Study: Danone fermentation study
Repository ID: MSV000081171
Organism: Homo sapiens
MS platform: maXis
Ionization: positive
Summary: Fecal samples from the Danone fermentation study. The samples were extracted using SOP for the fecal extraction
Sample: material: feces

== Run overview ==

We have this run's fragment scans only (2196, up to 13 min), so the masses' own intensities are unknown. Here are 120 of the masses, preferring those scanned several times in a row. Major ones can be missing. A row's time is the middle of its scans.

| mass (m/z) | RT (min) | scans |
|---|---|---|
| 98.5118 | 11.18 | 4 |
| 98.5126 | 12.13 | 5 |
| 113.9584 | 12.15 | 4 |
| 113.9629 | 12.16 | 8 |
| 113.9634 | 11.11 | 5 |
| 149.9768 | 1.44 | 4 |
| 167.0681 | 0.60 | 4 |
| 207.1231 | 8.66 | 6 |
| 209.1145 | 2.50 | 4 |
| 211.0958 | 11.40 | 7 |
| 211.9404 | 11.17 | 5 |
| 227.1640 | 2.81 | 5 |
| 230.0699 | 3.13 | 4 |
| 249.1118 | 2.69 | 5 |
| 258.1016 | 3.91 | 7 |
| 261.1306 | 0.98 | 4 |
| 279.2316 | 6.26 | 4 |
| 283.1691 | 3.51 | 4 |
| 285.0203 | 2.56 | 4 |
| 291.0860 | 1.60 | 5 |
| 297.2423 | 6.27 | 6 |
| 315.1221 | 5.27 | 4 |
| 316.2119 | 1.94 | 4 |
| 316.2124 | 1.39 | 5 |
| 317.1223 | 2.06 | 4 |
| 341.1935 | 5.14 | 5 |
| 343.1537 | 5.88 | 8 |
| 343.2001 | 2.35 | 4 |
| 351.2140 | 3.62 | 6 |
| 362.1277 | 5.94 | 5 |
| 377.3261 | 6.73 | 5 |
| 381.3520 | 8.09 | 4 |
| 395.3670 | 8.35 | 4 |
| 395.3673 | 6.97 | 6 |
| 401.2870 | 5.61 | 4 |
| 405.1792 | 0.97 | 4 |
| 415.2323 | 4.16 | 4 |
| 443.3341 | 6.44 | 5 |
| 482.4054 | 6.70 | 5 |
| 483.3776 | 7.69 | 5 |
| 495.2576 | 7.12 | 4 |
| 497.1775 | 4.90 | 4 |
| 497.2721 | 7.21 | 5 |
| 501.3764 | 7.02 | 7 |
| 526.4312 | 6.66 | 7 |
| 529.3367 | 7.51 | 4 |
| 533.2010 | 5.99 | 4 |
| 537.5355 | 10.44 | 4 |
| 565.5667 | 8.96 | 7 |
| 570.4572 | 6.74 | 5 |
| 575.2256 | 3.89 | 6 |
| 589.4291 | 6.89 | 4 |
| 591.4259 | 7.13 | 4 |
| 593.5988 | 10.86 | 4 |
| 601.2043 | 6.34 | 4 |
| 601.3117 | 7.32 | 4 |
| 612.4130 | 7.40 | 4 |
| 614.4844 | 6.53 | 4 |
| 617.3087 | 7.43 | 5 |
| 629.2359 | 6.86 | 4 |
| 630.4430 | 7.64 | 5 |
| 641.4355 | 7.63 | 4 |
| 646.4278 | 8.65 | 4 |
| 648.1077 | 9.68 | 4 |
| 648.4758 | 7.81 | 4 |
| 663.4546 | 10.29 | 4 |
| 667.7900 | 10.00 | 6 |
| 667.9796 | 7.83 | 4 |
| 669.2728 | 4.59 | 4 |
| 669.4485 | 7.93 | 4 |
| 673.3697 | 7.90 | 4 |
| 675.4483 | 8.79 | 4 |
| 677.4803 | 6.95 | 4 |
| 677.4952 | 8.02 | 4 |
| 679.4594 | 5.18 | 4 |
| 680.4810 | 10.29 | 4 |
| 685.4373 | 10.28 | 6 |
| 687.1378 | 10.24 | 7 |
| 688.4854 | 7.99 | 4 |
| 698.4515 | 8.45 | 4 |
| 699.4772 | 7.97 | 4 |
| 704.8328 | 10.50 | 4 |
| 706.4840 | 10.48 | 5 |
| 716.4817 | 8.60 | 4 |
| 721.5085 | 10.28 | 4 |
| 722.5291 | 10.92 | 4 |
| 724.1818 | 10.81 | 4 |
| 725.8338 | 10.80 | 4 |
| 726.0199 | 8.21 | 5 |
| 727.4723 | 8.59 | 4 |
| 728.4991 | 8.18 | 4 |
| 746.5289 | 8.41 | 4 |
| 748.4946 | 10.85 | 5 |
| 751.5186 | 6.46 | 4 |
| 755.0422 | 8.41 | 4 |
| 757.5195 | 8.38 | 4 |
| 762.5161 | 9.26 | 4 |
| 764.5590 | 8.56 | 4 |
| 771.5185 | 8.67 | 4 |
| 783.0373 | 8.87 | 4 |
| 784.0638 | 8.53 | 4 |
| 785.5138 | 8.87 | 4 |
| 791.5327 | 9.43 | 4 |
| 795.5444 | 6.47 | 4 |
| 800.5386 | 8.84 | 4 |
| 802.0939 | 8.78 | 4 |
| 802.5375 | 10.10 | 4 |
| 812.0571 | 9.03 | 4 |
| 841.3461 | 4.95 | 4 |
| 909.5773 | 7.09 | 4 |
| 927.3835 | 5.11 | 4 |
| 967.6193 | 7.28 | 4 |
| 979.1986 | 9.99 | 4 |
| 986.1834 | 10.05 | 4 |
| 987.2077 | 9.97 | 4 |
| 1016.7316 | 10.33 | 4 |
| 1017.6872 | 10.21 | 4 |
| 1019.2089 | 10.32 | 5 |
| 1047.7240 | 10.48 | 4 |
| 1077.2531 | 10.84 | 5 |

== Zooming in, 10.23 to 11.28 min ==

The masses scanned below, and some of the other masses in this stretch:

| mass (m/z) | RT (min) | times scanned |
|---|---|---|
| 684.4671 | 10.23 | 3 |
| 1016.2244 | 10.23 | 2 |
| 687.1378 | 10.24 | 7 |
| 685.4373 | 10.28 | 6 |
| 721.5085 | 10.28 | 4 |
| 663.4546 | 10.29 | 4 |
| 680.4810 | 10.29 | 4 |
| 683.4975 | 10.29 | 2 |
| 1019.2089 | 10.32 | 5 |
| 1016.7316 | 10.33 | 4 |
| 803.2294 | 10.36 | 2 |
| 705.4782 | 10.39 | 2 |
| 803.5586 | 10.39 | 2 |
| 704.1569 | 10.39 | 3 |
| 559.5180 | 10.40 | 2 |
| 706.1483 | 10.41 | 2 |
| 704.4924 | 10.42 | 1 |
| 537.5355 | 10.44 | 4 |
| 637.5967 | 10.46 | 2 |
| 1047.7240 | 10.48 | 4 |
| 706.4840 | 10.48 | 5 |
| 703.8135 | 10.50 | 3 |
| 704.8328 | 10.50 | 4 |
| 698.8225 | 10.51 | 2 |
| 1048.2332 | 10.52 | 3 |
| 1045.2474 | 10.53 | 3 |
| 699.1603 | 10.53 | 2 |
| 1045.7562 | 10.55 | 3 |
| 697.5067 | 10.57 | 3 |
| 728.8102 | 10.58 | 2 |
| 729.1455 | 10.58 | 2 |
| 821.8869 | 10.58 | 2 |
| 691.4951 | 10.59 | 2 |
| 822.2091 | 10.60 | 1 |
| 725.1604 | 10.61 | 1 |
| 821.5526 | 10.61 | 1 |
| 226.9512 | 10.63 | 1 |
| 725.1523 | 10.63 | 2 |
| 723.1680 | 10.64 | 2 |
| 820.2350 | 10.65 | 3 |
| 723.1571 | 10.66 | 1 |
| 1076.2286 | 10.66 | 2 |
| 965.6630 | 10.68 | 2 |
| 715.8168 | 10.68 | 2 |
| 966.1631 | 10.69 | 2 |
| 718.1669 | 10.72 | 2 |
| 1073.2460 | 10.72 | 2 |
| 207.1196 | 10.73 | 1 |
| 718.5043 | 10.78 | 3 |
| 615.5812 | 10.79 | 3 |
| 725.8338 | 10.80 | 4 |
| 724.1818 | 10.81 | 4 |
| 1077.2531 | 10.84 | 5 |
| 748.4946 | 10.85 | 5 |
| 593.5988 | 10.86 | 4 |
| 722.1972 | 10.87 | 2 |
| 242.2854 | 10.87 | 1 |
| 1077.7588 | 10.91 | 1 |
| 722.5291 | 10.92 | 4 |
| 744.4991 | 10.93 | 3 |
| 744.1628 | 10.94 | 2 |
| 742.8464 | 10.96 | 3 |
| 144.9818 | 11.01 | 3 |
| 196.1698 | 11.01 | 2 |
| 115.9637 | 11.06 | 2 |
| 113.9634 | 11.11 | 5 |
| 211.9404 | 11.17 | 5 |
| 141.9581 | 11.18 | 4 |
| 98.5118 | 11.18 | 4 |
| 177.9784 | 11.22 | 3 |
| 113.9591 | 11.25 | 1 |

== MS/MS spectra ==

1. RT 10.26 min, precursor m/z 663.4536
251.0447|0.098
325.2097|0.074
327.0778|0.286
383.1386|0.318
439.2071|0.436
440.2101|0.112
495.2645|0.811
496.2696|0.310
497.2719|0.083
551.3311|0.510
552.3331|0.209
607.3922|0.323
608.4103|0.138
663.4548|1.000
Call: Mass differences fit C4H8 to 607.3922. Assigned ions: 607.3922 C38H56O4P+, 495.2645 C30H40O4P+, 383.1386 C22H24O4P+, 327.0778 C18H16O4P+. Likely Tris(2,4-di-tert-butylphenyl)phosphate, CC(C)(C)c1ccc(OP(=O)(Oc2ccc(C(C)(C)C)cc2C(C)(C)C)Oc2ccc(C(C)(C)C)cc2C(C)(C)C)c(C(C)(C)C)c1 (C42H63O4P, [M+H]+). Estimated probability 0.80. Class: Organic phosphoric acids and derivatives.
Chance of each structure for C42H63O4P [M+H]+:
  Tris(2,4-di-tert-butylphenyl)phosphate, CC(C)(C)c1ccc(OP(=O)(Oc2ccc(C(C)(C)C)cc2C(C)(C)C)Oc2ccc(C(C)(C)C)cc2C(C)(C)C)c(C(C)(C)C)c1, p=80%
  other, p=20%

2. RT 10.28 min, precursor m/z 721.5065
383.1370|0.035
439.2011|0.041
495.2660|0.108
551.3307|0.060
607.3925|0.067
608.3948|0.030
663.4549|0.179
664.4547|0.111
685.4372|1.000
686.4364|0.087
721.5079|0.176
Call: Ion formula probably C44H70N2O4P+. This ion alone may not settle the call. Some main peaks are unassigned, so the spectrum may be mixed.

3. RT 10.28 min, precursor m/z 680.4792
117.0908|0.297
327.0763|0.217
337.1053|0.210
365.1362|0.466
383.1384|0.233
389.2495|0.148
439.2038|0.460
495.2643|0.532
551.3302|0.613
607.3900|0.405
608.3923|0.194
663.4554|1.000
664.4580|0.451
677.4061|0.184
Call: Comes out with scan 1, and the two masses fit one molecule, C42H63O4P, as [M+H]+ there and [M+NH4]+ here. Assigned product ions: 663.4554 C42H64O4P+, 551.3302 C34H48O4P+, 495.2643 C30H40O4P+, 439.2038 C26H32O4P+. Likely Tris(2,4-di-tert-butylphenyl)phosphate, CC(C)(C)c1ccc(OP(=O)(Oc2ccc(C(C)(C)C)cc2C(C)(C)C)Oc2ccc(C(C)(C)C)cc2C(C)(C)C)c(C(C)(C)C)c1 (C42H63O4P, [M+NH4]+). Estimated probability 0.76. Class: Organic phosphoric acids and derivatives.
Chance of each structure for C42H63O4P [M+NH4]+:
  Tris(2,4-di-tert-butylphenyl)phosphate, CC(C)(C)c1ccc(OP(=O)(Oc2ccc(C(C)(C)C)cc2C(C)(C)C)Oc2ccc(C(C)(C)C)cc2C(C)(C)C)c(C(C)(C)C)c1, p=76%
  other, p=24%

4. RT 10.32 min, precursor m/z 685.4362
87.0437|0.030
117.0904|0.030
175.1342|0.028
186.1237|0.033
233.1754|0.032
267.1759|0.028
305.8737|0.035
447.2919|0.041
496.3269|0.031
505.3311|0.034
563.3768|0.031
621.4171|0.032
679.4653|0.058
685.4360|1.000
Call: Elutes with scan 1, and together they fit one molecule, C42H63O4P, as [M+H]+ there and [M+Na]+ here. The ion is then C42H63NaO4P+.

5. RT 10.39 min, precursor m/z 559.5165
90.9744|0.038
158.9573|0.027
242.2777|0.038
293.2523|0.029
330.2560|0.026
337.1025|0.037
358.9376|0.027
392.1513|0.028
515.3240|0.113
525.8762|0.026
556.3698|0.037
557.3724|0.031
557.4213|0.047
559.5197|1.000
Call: Composition C34H68N2NaO2+; not identified further. This ion alone may not settle the call.

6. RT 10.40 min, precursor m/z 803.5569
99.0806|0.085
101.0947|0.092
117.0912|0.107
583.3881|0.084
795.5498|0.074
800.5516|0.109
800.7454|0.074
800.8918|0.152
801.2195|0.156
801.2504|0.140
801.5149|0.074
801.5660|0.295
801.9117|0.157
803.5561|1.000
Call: Small ions: 117.0912 C6H13O2+, 99.0806 C6H11O+.

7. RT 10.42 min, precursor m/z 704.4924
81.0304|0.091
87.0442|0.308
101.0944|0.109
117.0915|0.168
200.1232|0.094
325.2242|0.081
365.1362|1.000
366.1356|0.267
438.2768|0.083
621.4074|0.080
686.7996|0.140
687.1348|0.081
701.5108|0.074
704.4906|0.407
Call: Small ions: 117.0915 C6H13O2+, 87.0442 C4H7O2+.

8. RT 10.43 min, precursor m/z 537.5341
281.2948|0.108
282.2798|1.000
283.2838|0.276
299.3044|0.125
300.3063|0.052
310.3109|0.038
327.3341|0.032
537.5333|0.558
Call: Tentatively N-[2-(hexadecanoylamino)ethyl]hexadecanamide, CCCCCCCCCCCCCCCC(=O)NCCNC(=O)CCCCCCCCCCCCCCC or a related isomer (C34H68N2O2, [M+H]+). This scan alone may not settle the call. Estimated probability 0.70.

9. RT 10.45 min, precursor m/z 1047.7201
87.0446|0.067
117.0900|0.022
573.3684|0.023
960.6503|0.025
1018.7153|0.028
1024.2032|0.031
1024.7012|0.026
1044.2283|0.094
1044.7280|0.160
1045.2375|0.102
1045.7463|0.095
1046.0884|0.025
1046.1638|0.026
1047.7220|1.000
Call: Small ions: 87.0446 C4H7O2+.

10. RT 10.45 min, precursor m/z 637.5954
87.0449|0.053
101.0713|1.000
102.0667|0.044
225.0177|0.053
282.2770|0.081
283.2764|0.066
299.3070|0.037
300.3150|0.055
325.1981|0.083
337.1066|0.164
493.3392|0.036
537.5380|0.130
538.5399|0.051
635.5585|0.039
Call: Reads as inorganic or metal-containing ion. This scan alone may not settle the call. Estimated probability 0.57.

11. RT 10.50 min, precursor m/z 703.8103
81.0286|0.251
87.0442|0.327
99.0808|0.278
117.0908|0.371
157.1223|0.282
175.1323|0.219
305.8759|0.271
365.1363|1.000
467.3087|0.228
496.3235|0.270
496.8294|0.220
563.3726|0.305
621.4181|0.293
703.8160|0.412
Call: Small ions: 157.1223 C9H17O2+, 99.0808 C6H11O+, 87.0442 C4H7O2+.

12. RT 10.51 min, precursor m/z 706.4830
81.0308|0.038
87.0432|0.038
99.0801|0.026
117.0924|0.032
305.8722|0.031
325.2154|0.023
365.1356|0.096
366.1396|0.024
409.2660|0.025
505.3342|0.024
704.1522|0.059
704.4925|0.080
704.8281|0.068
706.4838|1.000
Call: Small ions: 87.0432 C4H7O2+.

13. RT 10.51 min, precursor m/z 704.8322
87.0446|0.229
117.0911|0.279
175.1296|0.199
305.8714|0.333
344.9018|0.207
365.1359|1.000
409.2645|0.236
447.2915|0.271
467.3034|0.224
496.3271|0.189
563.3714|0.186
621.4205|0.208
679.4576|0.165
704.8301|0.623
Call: Small ions: 117.0911 C6H13O2+, 87.0446 C4H7O2+.

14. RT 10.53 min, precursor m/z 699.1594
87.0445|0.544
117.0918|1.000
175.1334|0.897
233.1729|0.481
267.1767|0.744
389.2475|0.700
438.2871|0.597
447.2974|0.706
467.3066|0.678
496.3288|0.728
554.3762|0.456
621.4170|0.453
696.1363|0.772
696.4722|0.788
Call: Small ions: 87.0445 C4H7O2+.

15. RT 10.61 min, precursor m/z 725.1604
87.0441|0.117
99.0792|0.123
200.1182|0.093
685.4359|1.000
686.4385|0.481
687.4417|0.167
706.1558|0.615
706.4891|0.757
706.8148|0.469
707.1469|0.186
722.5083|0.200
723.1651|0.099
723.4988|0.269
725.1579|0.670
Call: Mass differences fit H2O to 707.1469. Small ions: 87.0441 C4H7O2+.

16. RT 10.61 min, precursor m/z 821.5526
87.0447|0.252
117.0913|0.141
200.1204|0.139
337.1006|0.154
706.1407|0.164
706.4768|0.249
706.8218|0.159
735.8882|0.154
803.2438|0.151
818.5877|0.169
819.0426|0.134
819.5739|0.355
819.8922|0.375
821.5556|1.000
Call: Small ions: 117.0913 C6H13O2+, 87.0447 C4H7O2+.

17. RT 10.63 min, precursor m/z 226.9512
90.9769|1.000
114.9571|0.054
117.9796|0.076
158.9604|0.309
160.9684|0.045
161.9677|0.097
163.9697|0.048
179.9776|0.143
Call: Reads as salt cluster ion. Estimated probability 0.80.

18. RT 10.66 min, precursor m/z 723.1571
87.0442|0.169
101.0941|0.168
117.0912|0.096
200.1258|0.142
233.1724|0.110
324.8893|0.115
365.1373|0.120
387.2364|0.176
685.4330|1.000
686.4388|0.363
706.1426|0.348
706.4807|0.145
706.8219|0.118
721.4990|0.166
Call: Small ions: 117.0912 C6H13O2+, 87.0442 C4H7O2+.

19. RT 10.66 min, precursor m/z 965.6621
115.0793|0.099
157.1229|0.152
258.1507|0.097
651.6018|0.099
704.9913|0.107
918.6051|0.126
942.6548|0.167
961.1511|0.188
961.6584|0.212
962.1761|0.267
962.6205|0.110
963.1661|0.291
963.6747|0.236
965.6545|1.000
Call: Small ions: 157.1229 C9H17O2+.

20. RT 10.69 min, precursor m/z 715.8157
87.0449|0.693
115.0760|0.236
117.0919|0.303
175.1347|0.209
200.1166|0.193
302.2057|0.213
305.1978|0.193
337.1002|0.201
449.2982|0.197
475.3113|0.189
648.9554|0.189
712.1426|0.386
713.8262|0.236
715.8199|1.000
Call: Small ions: 115.0760 C6H11O2+, 87.0449 C4H7O2+.

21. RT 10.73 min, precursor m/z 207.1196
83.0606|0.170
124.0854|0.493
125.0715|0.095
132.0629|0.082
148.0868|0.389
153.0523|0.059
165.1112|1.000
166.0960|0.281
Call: Unassigned.

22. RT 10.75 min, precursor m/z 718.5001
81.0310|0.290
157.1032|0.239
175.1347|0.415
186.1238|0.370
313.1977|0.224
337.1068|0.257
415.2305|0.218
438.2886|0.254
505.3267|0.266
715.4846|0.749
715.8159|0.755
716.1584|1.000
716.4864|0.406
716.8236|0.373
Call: No annotation.

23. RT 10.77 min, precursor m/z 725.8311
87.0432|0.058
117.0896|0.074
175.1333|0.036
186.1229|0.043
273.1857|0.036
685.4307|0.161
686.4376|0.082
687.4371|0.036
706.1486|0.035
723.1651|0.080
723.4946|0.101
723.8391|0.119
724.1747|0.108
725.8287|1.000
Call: Small ions: 87.0432 C4H7O2+.

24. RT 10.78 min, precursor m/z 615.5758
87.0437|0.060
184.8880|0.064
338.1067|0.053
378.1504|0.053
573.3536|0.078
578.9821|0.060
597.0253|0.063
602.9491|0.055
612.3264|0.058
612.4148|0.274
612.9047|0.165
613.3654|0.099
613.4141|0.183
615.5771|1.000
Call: Ion formula probably C38H76N2NaO2+. This ion alone may not settle the call.

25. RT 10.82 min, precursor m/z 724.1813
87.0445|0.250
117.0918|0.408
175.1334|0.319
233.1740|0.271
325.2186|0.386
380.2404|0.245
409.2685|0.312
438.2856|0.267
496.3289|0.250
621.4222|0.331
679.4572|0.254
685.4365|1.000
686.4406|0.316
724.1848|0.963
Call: Small ions: 87.0445 C4H7O2+.

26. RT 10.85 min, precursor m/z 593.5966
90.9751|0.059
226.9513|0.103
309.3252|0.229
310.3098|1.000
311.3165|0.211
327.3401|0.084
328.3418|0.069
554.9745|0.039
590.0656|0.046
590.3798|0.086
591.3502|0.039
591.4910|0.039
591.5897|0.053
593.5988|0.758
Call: Peaks explained: 310.3098 C20H40NO+, 309.3252 C20H41N2+. Likely formula C38H76N2O2 ([M+H]+, ion C38H77N2O2+). Estimated probability 0.83. Class: Fatty Acyls.
Chance of each structure for C38H76N2O2 [M+H]+:
  CCCCCCCCCCCCCCCCCC(=O)NCCNC(=O)CCCCCCCCCCCCCCCCC, p=48%
  CC(C)CCCCCCCCCCCCCCC(=O)NCCNC(=O)CCCCCCCCCCCCCCC(C)C, p=9%
  other, p=43%

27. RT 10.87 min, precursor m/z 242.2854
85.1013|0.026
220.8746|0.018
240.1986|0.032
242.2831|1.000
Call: Ion formula probably C16H36N+.

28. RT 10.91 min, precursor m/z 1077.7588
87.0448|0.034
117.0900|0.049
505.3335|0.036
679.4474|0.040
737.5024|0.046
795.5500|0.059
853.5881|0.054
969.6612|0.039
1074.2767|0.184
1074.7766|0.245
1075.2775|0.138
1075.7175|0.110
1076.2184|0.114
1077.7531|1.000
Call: Small ions: 87.0448 C4H7O2+.

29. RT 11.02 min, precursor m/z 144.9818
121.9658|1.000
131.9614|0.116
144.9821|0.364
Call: Reads as inorganic or metal-containing ion. Estimated probability 0.80.

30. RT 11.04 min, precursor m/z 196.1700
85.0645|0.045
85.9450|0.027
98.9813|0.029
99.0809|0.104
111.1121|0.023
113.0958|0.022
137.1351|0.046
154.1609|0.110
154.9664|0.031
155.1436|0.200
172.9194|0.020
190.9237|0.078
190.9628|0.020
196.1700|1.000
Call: Composition C12H22NO+; not identified further. This scan alone may not settle the call. Estimated probability 0.91.

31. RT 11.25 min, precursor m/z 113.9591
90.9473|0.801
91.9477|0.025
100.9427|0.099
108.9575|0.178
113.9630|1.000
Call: Reads as inorganic or metal-containing ion. Estimated probability 0.80.

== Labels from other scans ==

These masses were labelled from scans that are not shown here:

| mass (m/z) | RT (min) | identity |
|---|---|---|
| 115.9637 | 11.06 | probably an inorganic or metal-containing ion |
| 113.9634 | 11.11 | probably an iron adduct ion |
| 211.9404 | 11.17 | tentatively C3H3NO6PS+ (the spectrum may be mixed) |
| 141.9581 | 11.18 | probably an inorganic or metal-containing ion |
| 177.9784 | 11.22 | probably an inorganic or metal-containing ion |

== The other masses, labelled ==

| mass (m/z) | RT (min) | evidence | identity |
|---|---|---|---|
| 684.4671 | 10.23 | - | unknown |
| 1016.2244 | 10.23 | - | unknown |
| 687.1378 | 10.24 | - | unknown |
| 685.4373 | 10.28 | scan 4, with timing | probably [M+Na]+ of the molecule that gives 663.4546 (likely Tris(2,4-di-tert-butylphenyl)phosphate), usually a lab contaminant |
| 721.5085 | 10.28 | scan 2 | tentatively C44H70N2O4P+ (the spectrum may be mixed) |
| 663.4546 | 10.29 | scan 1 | likely Tris(2,4-di-tert-butylphenyl)phosphate, C42H63O4P [M+H]+, usually a lab contaminant |
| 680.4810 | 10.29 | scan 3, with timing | probably [M+NH4]+ of the molecule that gives 663.4546 (likely Tris(2,4-di-tert-butylphenyl)phosphate), usually a lab contaminant |
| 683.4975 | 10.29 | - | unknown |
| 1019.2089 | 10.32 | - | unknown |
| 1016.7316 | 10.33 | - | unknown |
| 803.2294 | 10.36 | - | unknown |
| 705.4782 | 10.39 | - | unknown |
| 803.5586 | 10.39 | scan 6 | unknown |
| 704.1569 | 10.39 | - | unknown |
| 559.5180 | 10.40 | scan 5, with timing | probably [M+Na]+ of the molecule that gives 537.5355 (tentatively N-[2-(hexadecanoylamino)ethyl]hexadecanamide or an isomer), usually a lab contaminant |
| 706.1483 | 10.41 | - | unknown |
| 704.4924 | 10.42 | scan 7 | unknown |
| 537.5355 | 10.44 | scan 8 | tentatively N-[2-(hexadecanoylamino)ethyl]hexadecanamide or an isomer, C34H68N2O2 [M+H]+, usually a lab contaminant |
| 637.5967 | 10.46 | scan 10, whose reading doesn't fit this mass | unknown |
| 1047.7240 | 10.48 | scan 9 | unknown |
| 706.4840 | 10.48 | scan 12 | unknown |
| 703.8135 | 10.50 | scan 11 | unknown |
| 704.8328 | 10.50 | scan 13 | unknown |
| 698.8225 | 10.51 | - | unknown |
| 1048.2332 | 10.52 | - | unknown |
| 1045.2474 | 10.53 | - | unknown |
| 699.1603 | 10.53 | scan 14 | unknown |
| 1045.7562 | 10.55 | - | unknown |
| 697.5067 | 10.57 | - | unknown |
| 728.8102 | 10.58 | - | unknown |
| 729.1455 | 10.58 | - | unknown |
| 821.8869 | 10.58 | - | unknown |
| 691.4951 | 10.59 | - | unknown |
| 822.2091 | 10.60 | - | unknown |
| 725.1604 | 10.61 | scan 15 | unknown |
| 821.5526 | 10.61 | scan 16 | unknown |
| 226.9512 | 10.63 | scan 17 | probably a salt cluster ion |
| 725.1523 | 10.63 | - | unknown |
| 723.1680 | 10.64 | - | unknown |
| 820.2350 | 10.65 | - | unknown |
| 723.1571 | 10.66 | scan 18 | unknown |
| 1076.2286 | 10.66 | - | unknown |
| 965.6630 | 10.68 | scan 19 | unknown |
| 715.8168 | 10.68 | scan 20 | unknown |
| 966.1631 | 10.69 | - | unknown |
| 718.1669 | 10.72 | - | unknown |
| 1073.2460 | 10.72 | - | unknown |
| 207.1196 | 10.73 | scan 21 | unknown |
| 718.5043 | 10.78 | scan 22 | unknown |
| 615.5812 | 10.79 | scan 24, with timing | probably [M+Na]+ of the molecule that gives 593.5988 (C38H76N2O2) |
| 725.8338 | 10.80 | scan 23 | unknown |
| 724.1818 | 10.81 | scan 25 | unknown |
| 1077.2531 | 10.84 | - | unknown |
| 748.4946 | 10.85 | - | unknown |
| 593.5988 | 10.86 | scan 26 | probably C38H76N2O2 [M+H]+ |
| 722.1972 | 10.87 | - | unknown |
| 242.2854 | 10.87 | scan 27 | tentatively C16H36N+ |
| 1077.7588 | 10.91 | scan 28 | unknown |
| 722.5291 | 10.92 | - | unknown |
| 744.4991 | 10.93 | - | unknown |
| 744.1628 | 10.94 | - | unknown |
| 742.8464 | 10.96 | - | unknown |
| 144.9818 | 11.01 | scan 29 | probably an inorganic or metal-containing ion |
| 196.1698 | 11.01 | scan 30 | probably C12H22NO+ |
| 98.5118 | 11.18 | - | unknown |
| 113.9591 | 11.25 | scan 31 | probably an inorganic or metal-containing ion |

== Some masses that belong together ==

- At 10.29 min, 3 masses probably come from one molecule, likely Tris(2,4-di-tert-butylphenyl)phosphate (C42H63O4P), usually a lab contaminant: 663.4546 [M+H]+, 685.4373 [M+Na]+ and 680.4810 [M+NH4]+.
- At 10.44 min, 2 masses probably come from one molecule, tentatively N-[2-(hexadecanoylamino)ethyl]hexadecanamide or an isomer (C34H68N2O2), usually a lab contaminant: 537.5355 [M+H]+ and 559.5180 [M+Na]+.
- At 10.86 min, 2 masses probably come from one molecule, C38H76N2O2: 593.5988 [M+H]+ and 615.5812 [M+Na]+.